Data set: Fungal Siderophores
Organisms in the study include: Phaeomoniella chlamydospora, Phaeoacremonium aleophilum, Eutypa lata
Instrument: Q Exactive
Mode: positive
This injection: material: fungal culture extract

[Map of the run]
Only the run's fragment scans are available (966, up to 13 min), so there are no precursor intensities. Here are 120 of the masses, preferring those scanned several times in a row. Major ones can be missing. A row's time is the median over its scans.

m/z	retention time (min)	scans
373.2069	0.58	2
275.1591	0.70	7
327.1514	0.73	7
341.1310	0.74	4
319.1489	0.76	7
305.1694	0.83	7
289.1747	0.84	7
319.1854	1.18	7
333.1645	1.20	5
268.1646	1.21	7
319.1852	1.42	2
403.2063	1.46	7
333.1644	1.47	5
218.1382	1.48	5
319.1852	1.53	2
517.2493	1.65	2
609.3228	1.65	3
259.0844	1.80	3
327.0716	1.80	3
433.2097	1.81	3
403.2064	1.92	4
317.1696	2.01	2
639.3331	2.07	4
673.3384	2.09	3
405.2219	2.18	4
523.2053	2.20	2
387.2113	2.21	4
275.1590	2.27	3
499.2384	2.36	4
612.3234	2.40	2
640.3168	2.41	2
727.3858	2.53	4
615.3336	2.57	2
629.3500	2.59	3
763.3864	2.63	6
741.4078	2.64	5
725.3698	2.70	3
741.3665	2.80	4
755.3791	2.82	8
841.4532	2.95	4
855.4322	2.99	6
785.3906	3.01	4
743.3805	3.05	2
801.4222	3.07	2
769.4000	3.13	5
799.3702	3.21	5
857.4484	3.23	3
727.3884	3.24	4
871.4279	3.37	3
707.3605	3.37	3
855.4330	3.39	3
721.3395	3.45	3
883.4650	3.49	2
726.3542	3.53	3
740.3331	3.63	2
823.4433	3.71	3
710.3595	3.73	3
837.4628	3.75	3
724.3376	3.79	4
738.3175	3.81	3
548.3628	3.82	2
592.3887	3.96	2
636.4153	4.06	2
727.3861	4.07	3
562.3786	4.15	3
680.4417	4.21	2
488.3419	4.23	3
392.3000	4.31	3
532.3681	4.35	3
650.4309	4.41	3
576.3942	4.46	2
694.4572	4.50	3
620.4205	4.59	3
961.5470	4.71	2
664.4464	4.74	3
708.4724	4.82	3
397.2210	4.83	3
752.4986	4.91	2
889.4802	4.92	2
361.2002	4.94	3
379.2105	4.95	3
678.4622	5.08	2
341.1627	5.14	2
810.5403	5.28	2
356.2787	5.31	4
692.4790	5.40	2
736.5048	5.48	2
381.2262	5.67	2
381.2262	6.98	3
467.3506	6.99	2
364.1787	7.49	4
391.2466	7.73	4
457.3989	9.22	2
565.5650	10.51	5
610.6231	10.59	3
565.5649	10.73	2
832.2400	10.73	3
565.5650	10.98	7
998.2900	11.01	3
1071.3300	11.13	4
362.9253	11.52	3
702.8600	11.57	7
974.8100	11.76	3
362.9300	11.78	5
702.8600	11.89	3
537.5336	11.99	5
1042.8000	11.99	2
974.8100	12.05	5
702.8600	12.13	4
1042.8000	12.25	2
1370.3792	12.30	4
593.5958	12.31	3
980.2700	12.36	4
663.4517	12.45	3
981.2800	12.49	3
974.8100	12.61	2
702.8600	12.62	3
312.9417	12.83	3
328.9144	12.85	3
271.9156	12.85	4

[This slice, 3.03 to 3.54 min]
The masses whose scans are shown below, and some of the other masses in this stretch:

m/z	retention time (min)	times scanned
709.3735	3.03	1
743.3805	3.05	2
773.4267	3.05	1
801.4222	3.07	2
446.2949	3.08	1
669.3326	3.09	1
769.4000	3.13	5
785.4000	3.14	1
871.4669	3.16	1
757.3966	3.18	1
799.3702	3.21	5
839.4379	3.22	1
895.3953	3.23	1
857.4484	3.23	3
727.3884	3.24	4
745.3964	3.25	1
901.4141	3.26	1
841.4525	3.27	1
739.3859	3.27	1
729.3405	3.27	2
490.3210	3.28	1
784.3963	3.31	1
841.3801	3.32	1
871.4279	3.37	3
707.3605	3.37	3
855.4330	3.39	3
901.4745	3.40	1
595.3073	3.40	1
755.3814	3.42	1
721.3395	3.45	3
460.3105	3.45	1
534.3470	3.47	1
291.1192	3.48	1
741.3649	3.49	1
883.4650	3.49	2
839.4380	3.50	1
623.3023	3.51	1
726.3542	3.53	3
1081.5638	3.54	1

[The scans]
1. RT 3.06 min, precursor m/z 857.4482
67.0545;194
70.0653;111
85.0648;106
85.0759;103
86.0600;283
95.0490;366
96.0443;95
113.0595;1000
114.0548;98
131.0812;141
Small ions: 131.0812 C5H11N2O2+, 114.0548 C5H8NO2+, 113.0595 C6H9O2+, 96.0443 C5H6NO+, 95.0490 C6H7O+, 86.0600 C4H8NO+, 85.0759 C4H9N2+, 85.0648 C5H9O+, 70.0653 C4H8N+, 67.0545 C5H7+.

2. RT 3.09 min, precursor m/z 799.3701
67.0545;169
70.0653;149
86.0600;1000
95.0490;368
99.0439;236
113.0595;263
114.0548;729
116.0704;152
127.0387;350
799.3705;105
Small ions: 127.0387 C6H7O3+, 116.0704 C5H10NO2+, 114.0548 C5H8NO2+, 113.0595 C6H9O2+, 99.0439 C5H7O2+, 95.0490 C6H7O+, 86.0600 C4H8NO+, 70.0653 C4H8N+, 67.0545 C5H7+.

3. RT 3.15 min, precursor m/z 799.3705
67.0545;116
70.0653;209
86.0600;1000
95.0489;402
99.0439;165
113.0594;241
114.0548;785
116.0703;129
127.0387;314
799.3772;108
Small ions: 127.0387 C6H7O3+, 116.0703 C5H10NO2+, 114.0548 C5H8NO2+, 113.0594 C6H9O2+, 99.0439 C5H7O2+, 95.0489 C6H7O+, 86.0600 C4H8NO+, 70.0653 C4H8N+, 67.0545 C5H7+. Possible markers: 70.0653 (proline immonium).

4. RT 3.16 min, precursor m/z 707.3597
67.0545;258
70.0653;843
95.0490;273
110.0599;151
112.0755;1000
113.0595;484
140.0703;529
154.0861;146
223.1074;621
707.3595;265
Small ions: 154.0861 C8H12NO2+, 140.0703 C7H10NO2+, 113.0595 C6H9O2+, 112.0755 C6H10NO+, 110.0599 C6H8NO+, 95.0490 C6H7O+, 70.0653 C4H8N+, 67.0545 C5H7+. Possible markers: 70.0653 (proline immonium). Candidate ion formulas, none certain: C32H55N2O15+, score 0.09.

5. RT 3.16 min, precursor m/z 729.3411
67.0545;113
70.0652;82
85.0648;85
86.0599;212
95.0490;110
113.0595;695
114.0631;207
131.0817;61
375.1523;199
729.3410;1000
Small ions: 131.0817 C5H11N2O2+, 113.0595 C6H9O2+, 95.0490 C6H7O+, 86.0599 C4H8NO+, 85.0648 C5H9O+, 70.0652 C4H8N+, 67.0545 C5H7+.

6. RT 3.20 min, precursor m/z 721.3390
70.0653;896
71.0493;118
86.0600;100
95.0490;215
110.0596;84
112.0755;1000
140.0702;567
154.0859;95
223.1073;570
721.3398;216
Small ions: 154.0859 C8H12NO2+, 140.0702 C7H10NO2+, 112.0755 C6H10NO+, 110.0596 C6H8NO+, 95.0490 C6H7O+, 86.0600 C4H8NO+, 71.0493 C4H7O+, 70.0653 C4H8N+. Possible markers: 70.0653 (proline immonium).

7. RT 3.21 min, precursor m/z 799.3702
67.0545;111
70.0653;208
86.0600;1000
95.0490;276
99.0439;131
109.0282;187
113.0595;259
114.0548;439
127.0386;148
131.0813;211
Small ions: 131.0813 C5H11N2O2+, 127.0386 C6H7O3+, 114.0548 C5H8NO2+, 113.0595 C6H9O2+, 109.0282 C6H5O2+, 99.0439 C5H7O2+, 95.0490 C6H7O+, 86.0600 C4H8NO+, 70.0653 C4H8N+, 67.0545 C5H7+. Possible markers: 70.0653 (proline immonium).

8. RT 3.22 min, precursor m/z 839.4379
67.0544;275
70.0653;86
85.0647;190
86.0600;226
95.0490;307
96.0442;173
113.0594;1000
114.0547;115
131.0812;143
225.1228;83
Small ions: 131.0812 C5H11N2O2+, 114.0547 C5H8NO2+, 113.0594 C6H9O2+, 96.0442 C5H6NO+, 95.0490 C6H7O+, 86.0600 C4H8NO+, 85.0647 C5H9O+, 70.0653 C4H8N+, 67.0544 C5H7+.

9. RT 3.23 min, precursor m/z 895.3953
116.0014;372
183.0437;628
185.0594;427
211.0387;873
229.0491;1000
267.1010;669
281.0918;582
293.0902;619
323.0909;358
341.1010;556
Not annotated.

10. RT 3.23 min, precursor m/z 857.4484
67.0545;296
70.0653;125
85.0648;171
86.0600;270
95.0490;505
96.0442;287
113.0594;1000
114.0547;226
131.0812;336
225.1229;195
Small ions: 131.0812 C5H11N2O2+, 114.0547 C5H8NO2+, 113.0594 C6H9O2+, 96.0442 C5H6NO+, 95.0490 C6H7O+, 86.0600 C4H8NO+, 85.0648 C5H9O+, 70.0653 C4H8N+, 67.0545 C5H7+.

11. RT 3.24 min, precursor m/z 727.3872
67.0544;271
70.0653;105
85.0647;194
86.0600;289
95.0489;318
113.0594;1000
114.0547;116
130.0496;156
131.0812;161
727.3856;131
desferricoprogen B, C33H54N6O12, [M+H]+, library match (level 2). SMILES CC(=CC(=O)N(O)CCCC(N)C(=O)OCCC(C)=CC(=O)N(O)CCCC1NC(=O)C(CCCN(O)C(=O)C=C(C)CCO)NC1=O)CCO.
Assigned peaks: 67.0544 = C5H7+; 70.0653 = C4H8N+; 85.0647 = C5H9O+; 86.0600 = C4H8NO+; 95.0489 = C6H7O+; 113.0594 = C6H9O2+; 114.0547 = C5H8NO2+; 131.0812 = C5H11N2O2+; 727.3856 = C33H55N6O12+ precursor

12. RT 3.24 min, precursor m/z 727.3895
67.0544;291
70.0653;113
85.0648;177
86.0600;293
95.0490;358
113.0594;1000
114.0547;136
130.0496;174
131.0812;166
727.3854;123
Tentatively desferricoprogen B, CC(=CC(=O)N(O)CCCC(N)C(=O)OCCC(C)=CC(=O)N(O)CCCC1N=C(O)C(CCCN(O)C(=O)C=C(C)CCO)N=C1O)CCO or a related isomer (C33H54N6O12, [M+H]+). Likely class: Carboxylic acids and derivatives.
Possible structures for C33H54N6O12 [M+H]+ (probability): desferricoprogen B, CC(=CC(=O)N(O)CCCC(N)C(=O)OCCC(C)=CC(=O)N(O)CCCC1N=C(O)C(CCCN(O)C(=O)C=C(C)CCO)N=C1O)CCO (32%); CC1=CC(=O)N(O)CCCC(N)C(=O)OCCC(C)=CC(=O)N(O)CCCC(N)C(=O)OCCC(C)=CC(=O)N(O)CCCC(N)C(=O)OCC1 (12%); none of these (56%)
Assigned peaks: 67.0544 = C5H7+; 70.0653 = C4H8N+; 85.0648 = C5H9O+; 86.0600 = C4H8NO+; 95.0490 = C6H7O+; 113.0594 = C6H9O2+; 114.0547 = C5H8NO2+; 130.0496 = C5H8NO3+; 131.0812 = C5H11N2O2+; 727.3854 = C33H55N6O12+ precursor

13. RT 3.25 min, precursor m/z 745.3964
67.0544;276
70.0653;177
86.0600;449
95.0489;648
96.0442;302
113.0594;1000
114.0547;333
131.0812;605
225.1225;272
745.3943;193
Tentatively CC(=CC(=O)N(O)CCCC(N)C(=O)OCCC(C)=CC(=O)N(O)CCCC(N)C(=O)OCCC(C)=CC(=O)N(O)CCCC(N)C(=O)O)CCO or a related isomer (C33H56N6O13, [M+H]+). Likely class: Carboxylic acids and derivatives.
Possible structures for C33H56N6O13 [M+H]+ (probability): CC(=CC(=O)N(O)CCCC(N)C(=O)OCCC(C)=CC(=O)N(O)CCCC(N)C(=O)OCCC(C)=CC(=O)N(O)CCCC(N)C(=O)O)CCO (23%); Des(diserylglycyl)ferrirhodin, CC(=CC(=O)N(O)CCCC(N)C(O)=NC(CCCN(O)C(=O)C=C(C)CCO)C(O)=NC(CCCN(O)C(=O)C=C(C)CCO)C(=O)O)CCO (7%); none of these (70%)
Assigned peaks: 67.0544 = C5H7+; 70.0653 = C4H8N+; 86.0600 = C4H8NO+; 95.0489 = C6H7O+; 96.0442 = C5H6NO+; 113.0594 = C6H9O2+; 114.0547 = C5H8NO2+; 131.0812 = C5H11N2O2+; 225.1225 = C11H17N2O3+; 745.3943 = C33H57N6O13+ precursor

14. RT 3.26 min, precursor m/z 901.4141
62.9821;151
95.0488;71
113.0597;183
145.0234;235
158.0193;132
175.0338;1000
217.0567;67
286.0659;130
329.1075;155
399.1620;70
Small ions: 113.0597 C6H9O2+, 95.0488 C6H7O+.

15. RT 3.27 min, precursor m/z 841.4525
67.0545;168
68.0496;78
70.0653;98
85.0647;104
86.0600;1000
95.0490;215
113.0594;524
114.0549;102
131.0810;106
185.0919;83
Small ions: 131.0810 C5H11N2O2+, 114.0549 C5H8NO2+, 113.0594 C6H9O2+, 95.0490 C6H7O+, 86.0600 C4H8NO+, 85.0647 C5H9O+, 70.0653 C4H8N+, 68.0496 C4H6N+, 67.0545 C5H7+.

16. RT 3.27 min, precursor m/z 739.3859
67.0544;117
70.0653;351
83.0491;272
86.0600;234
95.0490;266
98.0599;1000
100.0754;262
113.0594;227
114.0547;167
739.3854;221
Tentative composition C34H55N6O12+.
Assigned peaks: 67.0544 = C5H7+; 70.0653 = C4H8N+; 83.0491 = C5H7O+; 86.0600 = C4H8NO+; 95.0490 = C6H7O+; 98.0599 = C5H8NO+; 100.0754 = C5H10NO+; 113.0594 = C6H9O2+; 114.0547 = C5H8NO2+; 739.3854 = C34H55N6O12+ precursor

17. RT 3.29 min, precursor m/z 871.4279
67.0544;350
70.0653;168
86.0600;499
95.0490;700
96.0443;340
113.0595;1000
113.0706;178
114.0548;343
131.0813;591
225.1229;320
Small ions: 131.0813 C5H11N2O2+, 114.0548 C5H8NO2+, 113.0706 C5H9N2O+, 113.0595 C6H9O2+, 96.0443 C5H6NO+, 95.0490 C6H7O+, 86.0600 C4H8NO+, 70.0653 C4H8N+, 67.0544 C5H7+. Possible markers: 70.0653 (proline immonium).

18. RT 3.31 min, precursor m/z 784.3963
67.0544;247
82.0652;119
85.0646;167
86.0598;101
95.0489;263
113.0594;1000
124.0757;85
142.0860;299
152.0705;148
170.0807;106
Small ions: 170.0807 C8H12NO3+, 152.0705 C8H10NO2+, 142.0860 C7H12NO2+, 124.0757 C7H10NO+, 113.0594 C6H9O2+, 95.0489 C6H7O+, 86.0598 C4H8NO+, 85.0646 C5H9O+, 82.0652 C5H8N+, 67.0544 C5H7+.

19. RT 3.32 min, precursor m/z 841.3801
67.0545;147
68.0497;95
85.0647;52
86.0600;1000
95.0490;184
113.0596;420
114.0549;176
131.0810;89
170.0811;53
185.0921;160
Small ions: 170.0811 C8H12NO3+, 131.0810 C5H11N2O2+, 114.0549 C5H8NO2+, 113.0596 C6H9O2+, 95.0490 C6H7O+, 86.0600 C4H8NO+, 85.0647 C5H9O+, 68.0497 C4H6N+, 67.0545 C5H7+.

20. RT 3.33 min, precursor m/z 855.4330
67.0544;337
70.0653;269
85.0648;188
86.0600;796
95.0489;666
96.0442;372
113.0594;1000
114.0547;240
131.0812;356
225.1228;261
Tentative composition C39H63N6O15+.
Assigned peaks: 67.0544 = C5H7+; 70.0653 = C4H8N+; 85.0648 = C5H9O+; 86.0600 = C4H8NO+; 95.0489 = C6H7O+; 96.0442 = C5H6NO+; 113.0594 = C6H9O2+; 114.0547 = C5H8NO2+; 131.0812 = C5H11N2O2+; 225.1228 = C11H17N2O3+

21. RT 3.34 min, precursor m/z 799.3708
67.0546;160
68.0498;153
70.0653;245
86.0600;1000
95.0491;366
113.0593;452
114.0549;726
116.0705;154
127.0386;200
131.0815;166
Small ions: 131.0815 C5H11N2O2+, 127.0386 C6H7O3+, 116.0705 C5H10NO2+, 114.0549 C5H8NO2+, 113.0593 C6H9O2+, 95.0491 C6H7O+, 86.0600 C4H8NO+, 70.0653 C4H8N+, 68.0498 C4H6N+, 67.0546 C5H7+. Possible markers: 70.0653 (proline immonium).

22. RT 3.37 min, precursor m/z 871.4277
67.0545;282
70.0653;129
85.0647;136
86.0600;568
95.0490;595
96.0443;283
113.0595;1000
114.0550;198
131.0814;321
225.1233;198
Tentative composition C39H63N6O16+. The call may need more than this one scan.
Possible structures for C39H62N6O16 [M+H]+ (probability): CC(=O)NC(CCCN(O)C(=O)C=C(C)CCOC(=O)C(CCCN(O)C(=O)C=C(C)CCOC(=O)C(CCCN(O)C(=O)C=C(C)CCO)NC(C)=O)NC(C)=O)C(=O)O (in silico) (12%); none of these (88%)
Assigned peaks: 67.0545 = C5H7+; 70.0653 = C4H8N+; 85.0647 = C5H9O+; 86.0600 = C4H8NO+; 95.0490 = C6H7O+; 96.0443 = C5H6NO+; 113.0595 = C6H9O2+; 114.0550 = C5H8NO2+; 131.0814 = C5H11N2O2+; 225.1233 = C11H17N2O3+

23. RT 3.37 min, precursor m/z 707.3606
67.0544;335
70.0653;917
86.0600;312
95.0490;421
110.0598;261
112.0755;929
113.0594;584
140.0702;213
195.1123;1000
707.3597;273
Small ions: 140.0702 C7H10NO2+, 113.0594 C6H9O2+, 112.0755 C6H10NO+, 110.0598 C6H8NO+, 95.0490 C6H7O+, 86.0600 C4H8NO+, 70.0653 C4H8N+, 67.0544 C5H7+. Possible markers: 70.0653 (proline immonium).

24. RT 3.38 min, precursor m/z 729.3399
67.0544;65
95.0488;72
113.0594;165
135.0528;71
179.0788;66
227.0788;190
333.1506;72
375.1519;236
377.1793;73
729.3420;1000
Small ions: 113.0594 C6H9O2+, 95.0488 C6H7O+, 67.0544 C5H7+. Candidate ion formulas, none certain: C38H53N2O10S+, score 0.18.

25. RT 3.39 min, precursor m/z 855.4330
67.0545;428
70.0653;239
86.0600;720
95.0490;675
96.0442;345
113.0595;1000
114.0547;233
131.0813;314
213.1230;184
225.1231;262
Tentative composition C39H63N6O15+.
Assigned peaks: 67.0545 = C5H7+; 70.0653 = C4H8N+; 86.0600 = C4H8NO+; 95.0490 = C6H7O+; 96.0442 = C5H6NO+; 113.0595 = C6H9O2+; 114.0547 = C5H8NO2+; 131.0813 = C5H11N2O2+; 213.1230 = C10H17N2O3+; 225.1231 = C11H17N2O3+

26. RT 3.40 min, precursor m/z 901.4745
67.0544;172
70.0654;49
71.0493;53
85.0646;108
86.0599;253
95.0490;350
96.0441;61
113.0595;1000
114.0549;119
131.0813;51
Tentative composition C45H73O18+.
Assigned peaks: 67.0544 = C5H7+; 71.0493 = C4H7O+; 85.0646 = C5H9O+; 95.0490 = C6H7O+; 113.0595 = C6H9O2+

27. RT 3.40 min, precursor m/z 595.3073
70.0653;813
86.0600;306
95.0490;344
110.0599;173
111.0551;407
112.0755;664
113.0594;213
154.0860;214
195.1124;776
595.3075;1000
Small ions: 154.0860 C8H12NO2+, 113.0594 C6H9O2+, 112.0755 C6H10NO+, 111.0551 C5H7N2O+, 110.0599 C6H8NO+, 95.0490 C6H7O+, 86.0600 C4H8NO+, 70.0653 C4H8N+. Possible markers: 70.0653 (proline immonium). Candidate ion formulas, none certain: C26H47N2O13+, score 0.32; C27H43N6O9+, score 0.14.

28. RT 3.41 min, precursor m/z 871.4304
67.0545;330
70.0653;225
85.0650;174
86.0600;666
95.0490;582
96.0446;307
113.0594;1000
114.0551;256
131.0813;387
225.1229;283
Small ions: 131.0813 C5H11N2O2+, 114.0551 C5H8NO2+, 113.0594 C6H9O2+, 96.0446 C5H6NO+, 95.0490 C6H7O+, 86.0600 C4H8NO+, 85.0650 C5H9O+, 70.0653 C4H8N+, 67.0545 C5H7+. Possible markers: 70.0653 (proline immonium).

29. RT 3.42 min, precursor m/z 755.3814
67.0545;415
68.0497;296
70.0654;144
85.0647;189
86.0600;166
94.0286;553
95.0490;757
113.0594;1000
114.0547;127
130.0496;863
Composition C34H55N6O13+; not identified further. Likely class: Carboxylic acids and derivatives.
Assigned peaks: 67.0545 = C5H7+; 68.0497 = C4H6N+; 70.0654 = C4H8N+; 85.0647 = C5H9O+; 86.0600 = C4H8NO+; 94.0286 = C5H4NO+; 95.0490 = C6H7O+; 113.0594 = C6H9O2+; 114.0547 = C5H8NO2+; 130.0496 = C5H8NO3+

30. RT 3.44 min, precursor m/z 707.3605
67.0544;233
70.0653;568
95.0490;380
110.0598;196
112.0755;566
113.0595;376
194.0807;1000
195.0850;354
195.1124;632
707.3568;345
Small ions: 113.0595 C6H9O2+, 112.0755 C6H10NO+, 110.0598 C6H8NO+, 95.0490 C6H7O+, 70.0653 C4H8N+, 67.0544 C5H7+. Possible markers: 70.0653 (proline immonium).

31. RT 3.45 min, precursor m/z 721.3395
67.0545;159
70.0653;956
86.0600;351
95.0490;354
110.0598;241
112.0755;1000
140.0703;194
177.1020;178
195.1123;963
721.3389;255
Small ions: 140.0703 C7H10NO2+, 112.0755 C6H10NO+, 110.0598 C6H8NO+, 95.0490 C6H7O+, 86.0600 C4H8NO+, 70.0653 C4H8N+, 67.0545 C5H7+. Possible markers: 70.0653 (proline immonium).

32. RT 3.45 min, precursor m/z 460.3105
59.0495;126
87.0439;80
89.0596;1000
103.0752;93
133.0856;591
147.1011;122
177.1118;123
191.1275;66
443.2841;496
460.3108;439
Likely formula C20H42O10 ([M+NH4]+, ion C20H46NO10+). Likely class: Organooxygen compounds.
Possible structures for C20H42O10 [M+NH4]+ (probability): CC(O)COC(C)COCCOCCOCCOCCOCCOCCOCCO (in silico) (9%); CC(CO)OCC(C)OCCOCCOCCOCCOCCOCCOCCO (in silico) (6%); none of these (85%)
Assigned peaks: 59.0495 = C3H7O+; 87.0439 = C4H7O2+; 89.0596 = C4H9O2+; 103.0752 = C5H11O2+; 133.0856 = C6H13O3+; 147.1011 = C7H15O3+; 177.1118 = C8H17O4+; 191.1275 = C9H19O4+; 443.2841 = C20H43O10+ (loss of NH3); 460.3108 = C20H46NO10+ precursor

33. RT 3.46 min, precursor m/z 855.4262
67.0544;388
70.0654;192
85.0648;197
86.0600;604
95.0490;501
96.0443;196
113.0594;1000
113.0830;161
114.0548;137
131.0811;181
Small ions: 131.0811 C5H11N2O2+, 114.0548 C5H8NO2+, 113.0594 C6H9O2+, 96.0443 C5H6NO+, 95.0490 C6H7O+, 86.0600 C4H8NO+, 85.0648 C5H9O+, 70.0654 C4H8N+, 67.0544 C5H7+. Possible markers: 70.0654 (proline immonium).

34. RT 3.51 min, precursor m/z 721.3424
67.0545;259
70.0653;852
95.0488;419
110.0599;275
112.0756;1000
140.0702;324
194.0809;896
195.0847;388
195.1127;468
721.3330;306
Small ions: 140.0702 C7H10NO2+, 112.0756 C6H10NO+, 110.0599 C6H8NO+, 95.0488 C6H7O+, 70.0653 C4H8N+, 67.0545 C5H7+. Possible markers: 70.0653 (proline immonium).

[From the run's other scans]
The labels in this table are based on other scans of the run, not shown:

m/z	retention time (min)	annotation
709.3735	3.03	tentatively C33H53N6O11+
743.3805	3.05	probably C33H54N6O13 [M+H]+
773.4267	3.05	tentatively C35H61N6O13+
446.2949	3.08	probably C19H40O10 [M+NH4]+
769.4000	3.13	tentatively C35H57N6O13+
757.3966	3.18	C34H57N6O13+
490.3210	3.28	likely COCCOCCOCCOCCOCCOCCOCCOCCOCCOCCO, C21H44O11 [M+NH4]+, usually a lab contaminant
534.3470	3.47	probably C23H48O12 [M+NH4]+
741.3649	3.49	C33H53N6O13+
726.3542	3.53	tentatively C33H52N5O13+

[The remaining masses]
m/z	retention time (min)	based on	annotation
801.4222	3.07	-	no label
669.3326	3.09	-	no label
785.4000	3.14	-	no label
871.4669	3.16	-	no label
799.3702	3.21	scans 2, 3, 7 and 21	no label
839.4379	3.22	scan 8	no label
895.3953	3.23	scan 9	no label
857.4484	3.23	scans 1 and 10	no label
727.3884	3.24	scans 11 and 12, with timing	putatively desferricoprogen B, C33H54N6O12 [M+H]+, though it may just be [M+H-H2O]+ of the molecule that gives 745.3964 (C33H56N6O13)
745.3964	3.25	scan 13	tentatively CC(=CC(=O)N(O)CCCC(N)C(=O)OCCC(C)=CC(=O)N(O)CCCC(N)C(=O)OCCC(C)=CC(=O)N(O)CCCC(N)C(=O)O)CCO or an isomer, C33H56N6O13 [M+H]+
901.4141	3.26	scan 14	no label
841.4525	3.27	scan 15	no label
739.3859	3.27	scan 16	tentatively C34H55N6O12+
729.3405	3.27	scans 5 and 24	no label
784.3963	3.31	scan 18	no label
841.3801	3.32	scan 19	no label
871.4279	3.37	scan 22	tentatively C39H63N6O16+
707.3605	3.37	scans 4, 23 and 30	no label
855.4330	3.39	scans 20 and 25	tentatively C39H63N6O15+
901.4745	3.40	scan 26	tentatively C45H73O18+
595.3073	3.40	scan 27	no label
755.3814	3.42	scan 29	C34H55N6O13+
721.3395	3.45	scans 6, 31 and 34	no label
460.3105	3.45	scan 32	probably C20H42O10 [M+NH4]+, in a PEG-type series, so probably a contaminant
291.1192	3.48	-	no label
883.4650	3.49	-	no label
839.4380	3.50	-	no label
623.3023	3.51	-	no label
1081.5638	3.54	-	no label